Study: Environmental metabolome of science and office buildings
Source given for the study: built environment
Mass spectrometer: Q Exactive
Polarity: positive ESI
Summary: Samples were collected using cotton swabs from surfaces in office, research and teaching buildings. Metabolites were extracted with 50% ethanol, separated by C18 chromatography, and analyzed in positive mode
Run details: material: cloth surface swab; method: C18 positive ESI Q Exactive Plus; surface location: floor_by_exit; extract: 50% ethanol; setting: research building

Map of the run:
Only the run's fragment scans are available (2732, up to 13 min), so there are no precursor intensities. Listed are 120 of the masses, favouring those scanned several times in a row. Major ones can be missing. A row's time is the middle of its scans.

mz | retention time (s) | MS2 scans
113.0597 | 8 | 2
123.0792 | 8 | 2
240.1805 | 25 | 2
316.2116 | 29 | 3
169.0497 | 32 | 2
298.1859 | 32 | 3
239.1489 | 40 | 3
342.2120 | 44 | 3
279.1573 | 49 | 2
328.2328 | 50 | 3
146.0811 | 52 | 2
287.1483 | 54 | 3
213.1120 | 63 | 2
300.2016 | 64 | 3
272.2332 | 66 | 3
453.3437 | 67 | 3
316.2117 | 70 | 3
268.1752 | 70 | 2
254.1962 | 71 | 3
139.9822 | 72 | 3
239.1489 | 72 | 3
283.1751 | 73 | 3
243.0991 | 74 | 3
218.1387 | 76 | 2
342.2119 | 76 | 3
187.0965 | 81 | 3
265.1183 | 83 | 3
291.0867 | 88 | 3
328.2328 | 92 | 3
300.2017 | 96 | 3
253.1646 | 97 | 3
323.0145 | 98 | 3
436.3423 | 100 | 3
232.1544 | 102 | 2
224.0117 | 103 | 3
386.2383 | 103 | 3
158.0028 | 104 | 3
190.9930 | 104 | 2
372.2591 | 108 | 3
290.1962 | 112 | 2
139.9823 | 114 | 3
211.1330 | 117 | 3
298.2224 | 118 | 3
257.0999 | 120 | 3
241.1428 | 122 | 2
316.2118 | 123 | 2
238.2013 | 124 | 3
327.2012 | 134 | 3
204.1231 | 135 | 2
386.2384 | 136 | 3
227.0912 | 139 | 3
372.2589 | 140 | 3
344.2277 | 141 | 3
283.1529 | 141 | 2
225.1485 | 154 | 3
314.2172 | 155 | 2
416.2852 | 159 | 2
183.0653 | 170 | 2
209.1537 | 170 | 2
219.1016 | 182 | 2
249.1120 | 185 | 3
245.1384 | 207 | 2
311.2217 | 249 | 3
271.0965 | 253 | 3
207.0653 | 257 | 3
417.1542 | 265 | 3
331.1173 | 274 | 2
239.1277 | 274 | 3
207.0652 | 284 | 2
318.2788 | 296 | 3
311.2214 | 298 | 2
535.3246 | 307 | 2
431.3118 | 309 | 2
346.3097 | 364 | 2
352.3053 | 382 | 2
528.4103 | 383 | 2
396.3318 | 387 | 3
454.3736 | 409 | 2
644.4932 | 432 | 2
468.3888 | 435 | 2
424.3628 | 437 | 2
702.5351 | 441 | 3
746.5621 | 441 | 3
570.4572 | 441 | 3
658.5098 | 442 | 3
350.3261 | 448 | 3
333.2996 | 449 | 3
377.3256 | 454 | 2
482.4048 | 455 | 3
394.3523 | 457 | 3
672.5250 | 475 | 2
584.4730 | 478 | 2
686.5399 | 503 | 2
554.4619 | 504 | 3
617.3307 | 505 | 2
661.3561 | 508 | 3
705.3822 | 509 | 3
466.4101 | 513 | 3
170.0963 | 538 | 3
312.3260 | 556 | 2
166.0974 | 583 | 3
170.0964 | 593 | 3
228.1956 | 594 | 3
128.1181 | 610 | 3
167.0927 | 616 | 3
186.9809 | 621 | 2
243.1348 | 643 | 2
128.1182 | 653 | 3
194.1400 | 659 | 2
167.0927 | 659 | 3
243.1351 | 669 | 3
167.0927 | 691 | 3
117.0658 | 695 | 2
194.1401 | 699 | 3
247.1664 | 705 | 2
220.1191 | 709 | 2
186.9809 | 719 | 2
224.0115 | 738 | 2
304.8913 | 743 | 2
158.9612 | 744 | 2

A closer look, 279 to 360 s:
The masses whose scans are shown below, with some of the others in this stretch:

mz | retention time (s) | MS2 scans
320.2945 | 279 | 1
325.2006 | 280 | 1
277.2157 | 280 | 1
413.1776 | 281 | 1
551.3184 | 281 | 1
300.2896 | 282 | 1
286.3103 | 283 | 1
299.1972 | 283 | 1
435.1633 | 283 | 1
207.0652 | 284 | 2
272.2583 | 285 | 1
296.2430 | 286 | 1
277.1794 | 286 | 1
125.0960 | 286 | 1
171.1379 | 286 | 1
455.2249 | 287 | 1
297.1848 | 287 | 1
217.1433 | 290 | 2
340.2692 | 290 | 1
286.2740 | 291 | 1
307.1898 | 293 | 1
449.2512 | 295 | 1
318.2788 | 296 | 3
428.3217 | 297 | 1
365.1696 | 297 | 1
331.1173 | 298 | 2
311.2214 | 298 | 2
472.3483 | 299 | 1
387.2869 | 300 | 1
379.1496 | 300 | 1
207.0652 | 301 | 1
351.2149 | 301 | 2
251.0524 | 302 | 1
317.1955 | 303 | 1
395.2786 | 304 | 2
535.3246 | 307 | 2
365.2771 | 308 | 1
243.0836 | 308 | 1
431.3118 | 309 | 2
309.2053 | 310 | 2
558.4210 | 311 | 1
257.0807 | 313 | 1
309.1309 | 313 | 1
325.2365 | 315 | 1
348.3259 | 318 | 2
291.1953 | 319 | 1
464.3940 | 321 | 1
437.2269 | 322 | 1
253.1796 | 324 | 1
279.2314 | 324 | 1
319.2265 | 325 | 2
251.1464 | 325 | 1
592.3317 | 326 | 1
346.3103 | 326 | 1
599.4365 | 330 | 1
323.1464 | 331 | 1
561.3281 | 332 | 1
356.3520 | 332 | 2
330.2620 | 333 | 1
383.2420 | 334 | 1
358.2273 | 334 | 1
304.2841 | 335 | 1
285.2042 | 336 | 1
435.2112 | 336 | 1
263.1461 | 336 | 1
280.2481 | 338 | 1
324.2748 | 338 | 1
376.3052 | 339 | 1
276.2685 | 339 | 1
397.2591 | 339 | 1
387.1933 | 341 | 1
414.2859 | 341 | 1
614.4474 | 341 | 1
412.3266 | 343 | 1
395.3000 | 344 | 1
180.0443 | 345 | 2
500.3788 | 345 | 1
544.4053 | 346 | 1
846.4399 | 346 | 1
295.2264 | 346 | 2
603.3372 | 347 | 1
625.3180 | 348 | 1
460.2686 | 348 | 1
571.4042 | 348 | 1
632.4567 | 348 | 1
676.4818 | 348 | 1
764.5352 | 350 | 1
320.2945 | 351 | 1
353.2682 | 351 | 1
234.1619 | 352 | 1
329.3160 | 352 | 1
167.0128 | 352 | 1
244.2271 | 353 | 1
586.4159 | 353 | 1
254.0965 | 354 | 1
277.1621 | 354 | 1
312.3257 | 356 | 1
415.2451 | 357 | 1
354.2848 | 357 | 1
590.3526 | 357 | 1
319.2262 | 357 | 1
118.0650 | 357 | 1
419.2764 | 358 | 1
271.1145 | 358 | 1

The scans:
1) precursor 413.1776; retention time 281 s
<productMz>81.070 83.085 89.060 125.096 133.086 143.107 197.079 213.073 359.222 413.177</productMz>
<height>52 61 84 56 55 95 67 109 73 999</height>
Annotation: Fragments with one fitting formula: 143.107 C8H15O2+, 133.086 C6H13O3+, 125.096 C8H13O+, 89.060 C4H9O2+, 83.085 C6H11+, 81.070 C6H9+. Candidate ion formulas, none certain: C18H30NaO9+, score 0.25.

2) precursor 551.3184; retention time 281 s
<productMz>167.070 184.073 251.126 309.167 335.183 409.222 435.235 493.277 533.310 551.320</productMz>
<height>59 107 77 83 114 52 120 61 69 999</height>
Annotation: No annotation.

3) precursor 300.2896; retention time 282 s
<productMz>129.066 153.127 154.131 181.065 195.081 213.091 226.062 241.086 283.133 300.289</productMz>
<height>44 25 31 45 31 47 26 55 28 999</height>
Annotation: Best ion formula, uncertain: C18H38NO2+.

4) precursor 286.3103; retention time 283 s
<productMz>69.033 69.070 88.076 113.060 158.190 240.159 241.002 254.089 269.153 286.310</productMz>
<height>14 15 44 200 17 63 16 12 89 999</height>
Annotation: Ion formula C18H40NO+; adduct and structure open. A better scan would help confirm this.

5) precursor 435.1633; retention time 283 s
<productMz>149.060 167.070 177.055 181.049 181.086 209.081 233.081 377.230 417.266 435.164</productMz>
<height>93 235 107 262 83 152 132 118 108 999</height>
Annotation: Candidate ion formulas, none certain: C20H28NaO9+, score 0.25.

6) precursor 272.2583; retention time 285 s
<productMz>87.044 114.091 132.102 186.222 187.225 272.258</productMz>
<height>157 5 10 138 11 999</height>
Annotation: Likely 3-carboxypropyl-decyl-dimethylazanium, CCCCCCCCCC[N+](C)(C)CCCC(=O)O or a close isomer (C16H34NO2, [M]+). Class: Fatty Acyls.
Peaks:
272.258 = precursor
186.222 = C12H28N+
132.102 = C6H14NO2+
87.044 = C4H7O2+

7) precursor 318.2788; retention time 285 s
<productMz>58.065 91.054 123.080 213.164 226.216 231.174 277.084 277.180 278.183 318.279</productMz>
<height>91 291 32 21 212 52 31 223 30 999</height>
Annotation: Ion C21H36NO+, likely [M]+ of C21H36NO; structure open. A better scan would help confirm this.
Peaks:
318.279 = precursor
231.174 = C16H23O+
226.216 = C14H28NO+
123.080 = C8H11O+
91.054 = C7H7+
58.065 = C3H8N+
Ranked candidates for C21H36NO [M]+:
CC(=O)CCCCCCCCCC[N+](C)(C)Cc1ccccc1 (in silico) 21%
other 79%

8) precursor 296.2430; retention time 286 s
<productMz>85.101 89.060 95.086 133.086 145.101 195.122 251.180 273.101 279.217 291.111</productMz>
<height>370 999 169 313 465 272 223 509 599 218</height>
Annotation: Best ion formula, uncertain: C14H34NO5+.
Peaks:
279.217 = C14H31O5+
195.122 = C8H19O5+
145.101 = C11H13+
133.086 = C6H13O3+
95.086 = C7H11+
89.060 = C4H9O2+
85.101 = C6H13+

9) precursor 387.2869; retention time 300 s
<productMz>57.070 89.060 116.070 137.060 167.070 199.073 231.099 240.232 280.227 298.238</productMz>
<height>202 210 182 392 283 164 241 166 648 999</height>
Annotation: Fragments with one fitting formula: 116.070 C5H10NO2+, 89.060 C4H9O2+, 57.070 C4H9+.

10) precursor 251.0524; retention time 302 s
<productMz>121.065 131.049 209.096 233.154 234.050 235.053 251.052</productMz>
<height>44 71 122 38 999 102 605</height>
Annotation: Best ion formula, uncertain: C10H12NaO6+.
Peaks:
251.052 = precursor
234.050 = C10H11NaO5+•
131.049 = C9H7O+
121.065 = C8H9O+

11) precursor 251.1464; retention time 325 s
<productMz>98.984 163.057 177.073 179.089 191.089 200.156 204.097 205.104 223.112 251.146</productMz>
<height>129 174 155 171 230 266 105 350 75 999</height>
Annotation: Best ion formula, uncertain: C15H23OS+.
Peaks:
251.146 = precursor
205.104 = C13H17S+
204.097 = C13H16S+•
200.156 = C15H20+•
191.089 = C12H15S+
179.089 = C11H15S+
177.073 = C11H13S+
163.057 = C10H11S+

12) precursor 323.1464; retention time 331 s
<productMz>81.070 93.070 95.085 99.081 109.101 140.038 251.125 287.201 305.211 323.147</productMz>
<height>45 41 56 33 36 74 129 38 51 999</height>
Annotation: Best ion formula, uncertain: C15H24NaO6+.
Peaks:
323.147 = precursor
251.125 = C12H20NaO4+
109.101 = C8H13+
99.081 = C6H11O+
95.085 = C7H11+
93.070 = C7H9+
81.070 = C6H9+

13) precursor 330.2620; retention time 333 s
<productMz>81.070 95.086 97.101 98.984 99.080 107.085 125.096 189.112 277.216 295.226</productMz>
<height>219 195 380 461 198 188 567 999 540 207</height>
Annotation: Best ion formula, uncertain: C18H36NO4+. A better scan would help confirm this.
Peaks:
295.226 = C18H31O3+
277.216 = C18H29O2+
189.112 = C9H17O4+
125.096 = C8H13O+
107.085 = C8H11+
99.080 = C6H11O+
97.101 = C7H13+
95.086 = C7H11+
81.070 = C6H9+

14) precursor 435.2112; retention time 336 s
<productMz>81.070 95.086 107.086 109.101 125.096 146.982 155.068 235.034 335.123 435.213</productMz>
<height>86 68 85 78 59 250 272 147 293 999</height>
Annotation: [M+Na]+ of C18H37O8P; a weak lead is bis(2-butoxyethyl) 2-(4-oxobutoxy)ethyl phosphate, CCCCOCCOP(=O)(OCCOCCCC)OCCOCCCC=O or something close to it. Class: Organic phosphoric acids and derivatives.
Peaks:
435.213 = precursor
335.123 = C12H25NaO7P+
235.034 = C6H13NaO6P+
155.068 = C6H12NaO3+
146.982 = C2H5NaO4P+
125.096 = C8H13O+
109.101 = C8H13+
107.086 = C8H11+
95.086 = C7H11+
81.070 = C6H9+
Ranked candidates for C18H37O8P [M+Na]+:
bis(2-butoxyethyl) 2-(4-oxobutoxy)ethyl phosphate, CCCCOCCOP(=O)(OCCOCCCC)OCCOCCCC=O 43%
other 57%

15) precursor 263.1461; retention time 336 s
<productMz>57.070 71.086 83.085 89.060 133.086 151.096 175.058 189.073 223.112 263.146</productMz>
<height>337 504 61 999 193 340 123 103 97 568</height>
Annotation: Ion formula C16H23OS+; adduct and structure open. A better scan would help confirm this.

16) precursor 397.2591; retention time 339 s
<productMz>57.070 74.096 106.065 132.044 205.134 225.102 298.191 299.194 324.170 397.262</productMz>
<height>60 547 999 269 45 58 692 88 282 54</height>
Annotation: Tentatively CCCCNC(=O)Nc1ccc(Cc2ccc(NC(=O)NCCCC)cc2)cc1 (C23H32N4O2, [M+H]+). Class: Benzene and substituted derivatives.
Peaks:
397.262 = precursor
324.170 = C19H22N3O2+
298.191 = C18H24N3O+
225.102 = C14H13N2O+
205.134 = C12H17N2O+
132.044 = C8H6NO+
106.065 = C7H8N+
74.096 = C4H12N+
57.070 = C4H9+
Ranked candidates for C23H32N4O2 [M+H]+:
CCCCNC(=O)Nc1ccc(Cc2ccc(NC(=O)NCCCC)cc2)cc1 52%
CC(C)CNC(=O)Nc1ccc(Cc2ccc(NC(=O)NCC(C)C)cc2)cc1 13%
other 35%

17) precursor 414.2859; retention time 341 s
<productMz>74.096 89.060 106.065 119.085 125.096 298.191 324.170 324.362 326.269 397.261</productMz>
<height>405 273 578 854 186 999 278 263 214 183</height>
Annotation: Comes out with scan 16, and the two masses fit one molecule, C23H32N4O2, as [M+H]+ there and [M+NH4]+ here. From this scan alone: Best ion formula, uncertain: C22H40NO6+. A better scan would help confirm this.
Peaks:
326.269 = C19H36NO3+
125.096 = C8H13O+
119.085 = C9H11+
106.065 = C7H8N+
74.096 = C4H12N+

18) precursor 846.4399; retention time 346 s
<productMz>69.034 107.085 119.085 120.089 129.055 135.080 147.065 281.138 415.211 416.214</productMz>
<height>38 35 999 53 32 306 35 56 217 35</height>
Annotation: Fragments with one fitting formula: 135.080 C9H11O+, 119.085 C9H11+.

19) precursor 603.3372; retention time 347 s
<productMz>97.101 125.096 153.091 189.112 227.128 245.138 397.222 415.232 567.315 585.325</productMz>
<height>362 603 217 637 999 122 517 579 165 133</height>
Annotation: Best ion formula, uncertain: C30H51O12+.
Peaks:
585.325 = C30H49O11+
567.315 = C30H47O10+
415.232 = C21H35O8+
397.222 = C21H33O7+
245.138 = C12H21O5+
227.128 = C12H19O4+
189.112 = C9H17O4+
153.091 = C9H13O2+
125.096 = C8H13O+
97.101 = C7H13+

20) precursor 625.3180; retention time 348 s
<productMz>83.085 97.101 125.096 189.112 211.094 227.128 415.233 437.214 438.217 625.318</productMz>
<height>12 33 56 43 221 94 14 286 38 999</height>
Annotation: Best ion formula, uncertain: C30H50NaO12+.
Peaks:
625.318 = precursor
437.214 = C21H34NaO8+
415.233 = C21H35O8+
227.128 = C12H19O4+
211.094 = C9H16NaO4+
189.112 = C9H17O4+
125.096 = C8H13O+
97.101 = C7H13+
83.085 = C6H11+

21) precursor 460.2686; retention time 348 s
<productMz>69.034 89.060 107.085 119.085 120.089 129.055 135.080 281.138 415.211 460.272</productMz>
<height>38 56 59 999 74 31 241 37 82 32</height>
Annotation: Best ion formula, uncertain: C25H35N5NaO2+. A better scan would help confirm this.
Peaks:
460.272 = precursor
415.211 = C23H28N4NaO2+
135.080 = C9H11O+
119.085 = C9H11+
107.085 = C8H11+

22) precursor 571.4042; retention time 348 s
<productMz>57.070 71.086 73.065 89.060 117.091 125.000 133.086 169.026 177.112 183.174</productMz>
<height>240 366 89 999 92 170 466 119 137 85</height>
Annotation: Best ion formula, uncertain: C28H59O11+.
Peaks:
183.174 = C12H23O+
177.112 = C8H17O4+
133.086 = C6H13O3+
117.091 = C6H13O2+
89.060 = C4H9O2+
73.065 = C4H9O+
71.086 = C5H11+
57.070 = C4H9+

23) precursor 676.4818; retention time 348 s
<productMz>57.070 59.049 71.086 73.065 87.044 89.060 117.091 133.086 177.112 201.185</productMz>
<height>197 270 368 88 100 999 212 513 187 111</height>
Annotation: Best ion formula, uncertain: C32H70NO13+.
Peaks:
201.185 = C12H25O2+
177.112 = C8H17O4+
133.086 = C6H13O3+
117.091 = C6H13O2+
89.060 = C4H9O2+
87.044 = C4H7O2+
73.065 = C4H9O+
71.086 = C5H11+
59.049 = C3H7O+
57.070 = C4H9+

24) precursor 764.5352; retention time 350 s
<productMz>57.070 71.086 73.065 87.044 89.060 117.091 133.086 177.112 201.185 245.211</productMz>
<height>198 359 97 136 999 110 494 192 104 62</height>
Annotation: [M+NH4]+ of C36H74O15; a weak lead is CCCCCCCCOCCOCCOCCOCCOCCOCCOCCOCCOCCOCCOCCOCCOCCOCCO or something close to it.
Peaks:
245.211 = C14H29O3+
201.185 = C12H25O2+
177.112 = C8H17O4+
133.086 = C6H13O3+
117.091 = C6H13O2+
89.060 = C4H9O2+
87.044 = C4H7O2+
73.065 = C4H9O+
71.086 = C5H11+
57.070 = C4H9+
Ranked candidates for C36H74O15 [M+NH4]+:
CCCCCCCCOCCOCCOCCOCCOCCOCCOCCOCCOCCOCCOCCOCCOCCOCCO 29%
other 71%

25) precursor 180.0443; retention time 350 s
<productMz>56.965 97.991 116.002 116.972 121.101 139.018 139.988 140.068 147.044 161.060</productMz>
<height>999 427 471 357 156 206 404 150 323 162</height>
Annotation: Not annotated.

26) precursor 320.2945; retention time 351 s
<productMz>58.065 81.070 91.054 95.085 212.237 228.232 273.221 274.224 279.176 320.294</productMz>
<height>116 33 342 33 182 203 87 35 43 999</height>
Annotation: Ion C21H38NO+, likely [M]+ of C21H38NO; structure open. Class: Benzene and substituted derivatives.
Peaks:
320.294 = precursor
228.232 = C14H30NO+
212.237 = C14H30N+
95.085 = C7H11+
91.054 = C7H7+
81.070 = C6H9+
58.065 = C3H8N+
Ranked candidates for C21H38NO [M]+:
benzyl-(2-hydroxydodecyl)-dimethylazanium, CCCCCCCCCCC(O)C[N+](C)(C)Cc1ccccc1 18%
other 82%

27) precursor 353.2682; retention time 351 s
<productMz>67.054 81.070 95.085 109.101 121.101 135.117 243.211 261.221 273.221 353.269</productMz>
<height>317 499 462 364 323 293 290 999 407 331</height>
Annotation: Tentatively the lipid MG 18:3 (C21H36O4, [M+H]+).
Peaks:
353.269 = precursor
273.221 = C19H29O+
261.221 = C18H29O+
243.211 = C18H27+
135.117 = C10H15+
121.101 = C9H13+
109.101 = C8H13+
95.085 = C7H11+
81.070 = C6H9+
67.054 = C5H7+

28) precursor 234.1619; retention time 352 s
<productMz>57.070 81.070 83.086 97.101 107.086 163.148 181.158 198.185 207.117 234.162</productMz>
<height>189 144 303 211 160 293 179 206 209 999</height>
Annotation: [M+H]+ of C12H24ClNO; a weak lead is 12-chlorododecanamide, NC(=O)CCCCCCCCCCCCl or something close to it. A better scan would help confirm this.
Peaks:
234.162 = precursor
198.185 = C12H24NO+
107.086 = C8H11+
97.101 = C7H13+
83.086 = C6H11+
81.070 = C6H9+
57.070 = C4H9+

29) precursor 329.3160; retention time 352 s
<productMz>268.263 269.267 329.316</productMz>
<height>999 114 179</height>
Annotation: Likely N,N-dimethyl-3-(tetradecanoylamino)propan-1-amine oxide, CCCCCCCCCCCCCC(=O)NCCC[N+](C)(C)[O-] or a close isomer (C19H40N2O2, [M+H]+). Class: Fatty Acyls.
Peaks:
329.316 = precursor
268.263 = C17H34NO+

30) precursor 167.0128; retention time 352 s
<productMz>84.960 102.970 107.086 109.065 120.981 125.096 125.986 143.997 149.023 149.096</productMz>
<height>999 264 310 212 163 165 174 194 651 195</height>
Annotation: Reads as calcium adduct ion (CaC5H7N2O2+). A better scan would help confirm this.

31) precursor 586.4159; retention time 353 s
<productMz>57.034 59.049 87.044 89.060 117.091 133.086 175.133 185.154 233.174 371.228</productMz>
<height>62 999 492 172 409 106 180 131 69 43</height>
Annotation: Best ion formula, uncertain: C28H60NO11+.
Peaks:
371.228 = C16H35O9+
233.174 = C12H25O4+
185.154 = C11H21O2+
175.133 = C9H19O3+
133.086 = C6H13O3+
117.091 = C6H13O2+
89.060 = C4H9O2+
87.044 = C4H7O2+
59.049 = C3H7O+
57.034 = C3H5O+

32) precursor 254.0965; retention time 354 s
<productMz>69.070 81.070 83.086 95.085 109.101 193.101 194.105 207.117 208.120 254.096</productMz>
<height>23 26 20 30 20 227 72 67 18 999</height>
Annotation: Fragments with one fitting formula: 109.101 C8H13+, 95.085 C7H11+, 83.086 C6H11+, 81.070 C6H9+, 69.070 C5H9+.

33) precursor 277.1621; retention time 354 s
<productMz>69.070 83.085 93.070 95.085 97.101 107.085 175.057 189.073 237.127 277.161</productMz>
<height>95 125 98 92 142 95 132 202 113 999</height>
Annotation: Best ion formula, uncertain: C17H25OS+.
Peaks:
277.161 = precursor
189.073 = C12H13S+
175.057 = C11H11S+
107.085 = C8H11+
97.101 = C7H13+
95.085 = C7H11+
93.070 = C7H9+
83.085 = C6H11+
69.070 = C5H9+

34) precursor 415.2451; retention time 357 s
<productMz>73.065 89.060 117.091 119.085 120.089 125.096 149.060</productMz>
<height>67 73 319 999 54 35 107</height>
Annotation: Ion C18H40O8P+, likely [M+H]+ of C18H39O8P; structure open. A better scan would help confirm this.
Peaks:
149.060 = C9H9O2+
119.085 = C9H11+
117.091 = C6H13O2+
89.060 = C4H9O2+
73.065 = C4H9O+
Ranked candidates for C18H39O8P [M+H]+:
bis(2-butoxyethyl) 2-(4-hydroxybutoxy)ethyl phosphate, CCCCOCCOP(=O)(OCCOCCCC)OCCOCCCCO 19%
other 81%

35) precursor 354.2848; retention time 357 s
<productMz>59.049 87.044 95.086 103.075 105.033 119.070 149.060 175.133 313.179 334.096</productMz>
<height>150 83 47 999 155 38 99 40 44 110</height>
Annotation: Best ion formula, uncertain: C17H40NO6+.
Peaks:
105.033 = C7H5O+
103.075 = C5H11O2+
95.086 = C7H11+
87.044 = C4H7O2+
59.049 = C3H7O+

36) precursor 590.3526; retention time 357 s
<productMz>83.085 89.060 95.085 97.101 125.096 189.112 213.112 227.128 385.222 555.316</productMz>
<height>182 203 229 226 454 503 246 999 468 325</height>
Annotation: Best ion formula, uncertain: C29H52NO11+.
Peaks:
555.316 = C29H47O10+
385.222 = C20H33O7+
227.128 = C12H19O4+
213.112 = C11H17O4+
189.112 = C9H17O4+
125.096 = C8H13O+
97.101 = C7H13+
95.085 = C7H11+
89.060 = C4H9O2+
83.085 = C6H11+

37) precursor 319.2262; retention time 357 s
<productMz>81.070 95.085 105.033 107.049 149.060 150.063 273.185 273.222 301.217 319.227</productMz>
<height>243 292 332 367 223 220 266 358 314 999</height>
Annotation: Ion C20H31O3+, likely [M+H]+ of C20H30O3; structure open.
Peaks:
319.227 = precursor
301.217 = C20H29O2+
273.222 = C19H29O+
273.185 = C18H25O2+
149.060 = C9H9O2+
107.049 = C7H7O+
105.033 = C7H5O+
95.085 = C7H11+
81.070 = C6H9+
Ranked candidates for C20H30O3 [M+H]+:
Steviol, C=C1CC23CCC4C(C)(C(=O)O)CCCC4(C)C2CCC1(O)C3 16%
Pterokaurene L3, C=C1CC23CCC4C(C)(C(=O)O)CCCC4(C)C2(O)CCC1C3 9%
Isosteviol, CC12CCC3C(CCC4C(C)(C(=O)O)CCCC34C)(CC1=O)C2 7%
other 68%

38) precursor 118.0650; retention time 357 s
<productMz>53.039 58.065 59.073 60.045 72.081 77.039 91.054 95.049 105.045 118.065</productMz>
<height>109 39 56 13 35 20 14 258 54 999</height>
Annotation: Best ion formula, uncertain: C8H8N+.

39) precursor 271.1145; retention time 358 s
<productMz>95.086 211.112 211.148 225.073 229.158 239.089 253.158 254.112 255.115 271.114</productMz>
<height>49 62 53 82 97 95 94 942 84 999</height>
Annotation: Precursor loses CH4O to 239.089. Fragments with one fitting formula: 95.086 C7H11+. Candidate ion formulas, none certain: C17H19OS+, score 0.29.

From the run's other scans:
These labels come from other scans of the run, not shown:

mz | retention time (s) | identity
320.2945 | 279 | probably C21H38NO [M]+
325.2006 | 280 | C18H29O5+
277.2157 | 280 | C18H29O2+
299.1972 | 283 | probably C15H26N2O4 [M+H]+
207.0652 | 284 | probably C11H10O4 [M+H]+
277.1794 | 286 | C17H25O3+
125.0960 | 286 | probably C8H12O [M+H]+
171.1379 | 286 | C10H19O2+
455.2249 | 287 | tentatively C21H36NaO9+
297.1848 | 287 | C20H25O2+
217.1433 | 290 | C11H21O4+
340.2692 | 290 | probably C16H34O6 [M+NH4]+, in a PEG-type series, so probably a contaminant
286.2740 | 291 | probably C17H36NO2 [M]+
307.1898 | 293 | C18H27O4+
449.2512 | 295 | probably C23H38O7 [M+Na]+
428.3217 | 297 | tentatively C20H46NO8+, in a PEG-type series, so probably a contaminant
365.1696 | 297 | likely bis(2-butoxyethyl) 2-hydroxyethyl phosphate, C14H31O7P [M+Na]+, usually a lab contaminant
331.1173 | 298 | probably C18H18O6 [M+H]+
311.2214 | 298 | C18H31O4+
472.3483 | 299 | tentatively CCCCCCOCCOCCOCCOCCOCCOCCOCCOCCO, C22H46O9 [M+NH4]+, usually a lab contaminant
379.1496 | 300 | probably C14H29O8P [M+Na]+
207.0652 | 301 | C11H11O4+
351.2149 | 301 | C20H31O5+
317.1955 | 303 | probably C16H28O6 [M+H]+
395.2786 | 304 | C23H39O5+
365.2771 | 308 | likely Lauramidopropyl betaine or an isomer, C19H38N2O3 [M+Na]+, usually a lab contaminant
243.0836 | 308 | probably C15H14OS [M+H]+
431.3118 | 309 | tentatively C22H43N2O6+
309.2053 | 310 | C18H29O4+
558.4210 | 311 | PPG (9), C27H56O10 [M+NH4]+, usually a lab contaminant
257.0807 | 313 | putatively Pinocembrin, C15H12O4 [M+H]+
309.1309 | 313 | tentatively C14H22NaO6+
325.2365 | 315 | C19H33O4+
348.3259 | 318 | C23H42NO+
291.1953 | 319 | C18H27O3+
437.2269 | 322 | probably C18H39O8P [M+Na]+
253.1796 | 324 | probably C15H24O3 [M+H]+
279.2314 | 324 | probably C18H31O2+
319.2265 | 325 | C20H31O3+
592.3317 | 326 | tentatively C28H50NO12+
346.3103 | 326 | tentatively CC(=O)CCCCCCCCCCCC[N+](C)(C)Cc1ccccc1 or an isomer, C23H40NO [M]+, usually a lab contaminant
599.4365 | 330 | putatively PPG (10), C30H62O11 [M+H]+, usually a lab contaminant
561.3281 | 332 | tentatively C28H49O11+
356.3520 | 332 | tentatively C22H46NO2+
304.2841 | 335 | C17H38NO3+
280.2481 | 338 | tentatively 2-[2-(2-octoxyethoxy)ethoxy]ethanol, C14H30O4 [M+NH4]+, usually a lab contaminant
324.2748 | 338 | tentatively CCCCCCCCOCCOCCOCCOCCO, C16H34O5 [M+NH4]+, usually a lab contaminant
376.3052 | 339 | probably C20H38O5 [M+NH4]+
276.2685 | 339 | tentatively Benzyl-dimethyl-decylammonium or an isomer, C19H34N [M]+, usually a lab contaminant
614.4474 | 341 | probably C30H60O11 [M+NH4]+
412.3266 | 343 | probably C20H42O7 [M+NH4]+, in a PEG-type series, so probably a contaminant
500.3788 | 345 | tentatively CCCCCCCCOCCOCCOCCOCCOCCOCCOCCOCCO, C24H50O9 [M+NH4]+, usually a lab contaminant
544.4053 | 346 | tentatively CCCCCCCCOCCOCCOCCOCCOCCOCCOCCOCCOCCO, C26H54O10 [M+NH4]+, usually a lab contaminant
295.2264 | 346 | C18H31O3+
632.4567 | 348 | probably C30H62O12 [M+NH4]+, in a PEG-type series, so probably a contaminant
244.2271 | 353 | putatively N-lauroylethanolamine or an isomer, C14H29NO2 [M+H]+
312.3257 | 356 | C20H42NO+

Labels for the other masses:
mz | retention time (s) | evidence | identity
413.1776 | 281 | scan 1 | unknown
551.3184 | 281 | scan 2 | unknown
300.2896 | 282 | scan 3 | tentatively C18H38NO2+
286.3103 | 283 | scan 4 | probably C18H40NO+
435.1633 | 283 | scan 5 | unknown
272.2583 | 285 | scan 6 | likely 3-carboxypropyl-decyl-dimethylazanium or an isomer, C16H34NO2 [M]+, usually a lab contaminant
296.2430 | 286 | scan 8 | tentatively C14H34NO5+, in a PEG-type series, so probably a contaminant
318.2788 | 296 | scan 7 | probably C21H36NO [M]+
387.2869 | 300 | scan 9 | unknown
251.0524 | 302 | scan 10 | tentatively C10H12NaO6+
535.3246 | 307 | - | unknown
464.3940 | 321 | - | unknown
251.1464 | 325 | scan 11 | tentatively C15H23OS+
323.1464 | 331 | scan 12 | tentatively C15H24NaO6+
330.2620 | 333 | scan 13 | tentatively C18H36NO4+
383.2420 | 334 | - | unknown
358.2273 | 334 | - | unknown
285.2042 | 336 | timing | probably [M+Na]+ of the molecule that gives 280.2481 (tentatively 2-[2-(2-octoxyethoxy)ethoxy]ethanol), usually a lab contaminant
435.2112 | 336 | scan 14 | tentatively bis(2-butoxyethyl) 2-(4-oxobutoxy)ethyl phosphate or an isomer, C18H37O8P [M+Na]+, usually a lab contaminant
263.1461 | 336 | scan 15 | probably C16H23OS+
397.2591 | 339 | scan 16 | tentatively CCCCNC(=O)Nc1ccc(Cc2ccc(NC(=O)NCCCC)cc2)cc1, C23H32N4O2 [M+H]+, usually a lab contaminant
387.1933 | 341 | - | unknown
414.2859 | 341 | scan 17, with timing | tentatively C22H40NO6+, though it may just be [M+NH4]+ of the molecule that gives 397.2591 (tentatively CCCCNC(=O)Nc1ccc(Cc2ccc(NC(=O)NCCCC)cc2)cc1), usually a lab contaminant
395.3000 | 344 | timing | probably [M+H]+ of the molecule that gives 412.3266 (C20H42O7), in a PEG-type series, so probably a contaminant
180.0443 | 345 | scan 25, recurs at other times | unknown (perhaps background, or a peak's tail)
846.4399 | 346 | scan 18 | unknown
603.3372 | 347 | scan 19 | tentatively C30H51O12+
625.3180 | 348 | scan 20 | tentatively C30H50NaO12+
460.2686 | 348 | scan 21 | tentatively C25H35N5NaO2+
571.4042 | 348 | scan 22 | tentatively C28H59O11+
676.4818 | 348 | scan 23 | tentatively C32H70NO13+, in a PEG-type series, so probably a contaminant
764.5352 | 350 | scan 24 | tentatively CCCCCCCCOCCOCCOCCOCCOCCOCCOCCOCCOCCOCCOCCOCCOCCOCCO or an isomer, C36H74O15 [M+NH4]+, usually a lab contaminant
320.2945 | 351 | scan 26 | probably C21H38NO [M]+
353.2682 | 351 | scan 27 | tentatively MG 18:3, C21H36O4 [M+H]+
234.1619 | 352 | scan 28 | tentatively 12-chlorododecanamide or an isomer, C12H24ClNO [M+H]+
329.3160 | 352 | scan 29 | likely N,N-dimethyl-3-(tetradecanoylamino)propan-1-amine oxide or an isomer, C19H40N2O2 [M+H]+, usually a lab contaminant
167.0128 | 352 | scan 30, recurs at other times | probably a calcium adduct ion (perhaps background, or a peak's tail)
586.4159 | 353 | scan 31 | tentatively C28H60NO11+, in a PEG-type series, so probably a contaminant
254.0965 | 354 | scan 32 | unknown
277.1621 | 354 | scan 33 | tentatively C17H25OS+
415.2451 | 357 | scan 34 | probably C18H39O8P [M+H]+
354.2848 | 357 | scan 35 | tentatively C17H40NO6+
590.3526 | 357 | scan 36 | tentatively C29H52NO11+
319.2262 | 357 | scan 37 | probably C20H30O3 [M+H]+
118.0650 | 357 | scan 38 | tentatively C8H8N+
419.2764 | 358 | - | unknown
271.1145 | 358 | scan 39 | unknown

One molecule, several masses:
- At 338 s, 2 masses probably come from one molecule, tentatively 2-[2-(2-octoxyethoxy)ethoxy]ethanol (C14H30O4), usually a lab contaminant: 280.2481 [M+NH4]+ and 285.2042 [M+Na]+.
- At 343 s, 2 masses probably come from one molecule, C20H42O7, in a PEG-type series, so probably a contaminant: 412.3266 [M+NH4]+ and 395.3000 [M+H]+.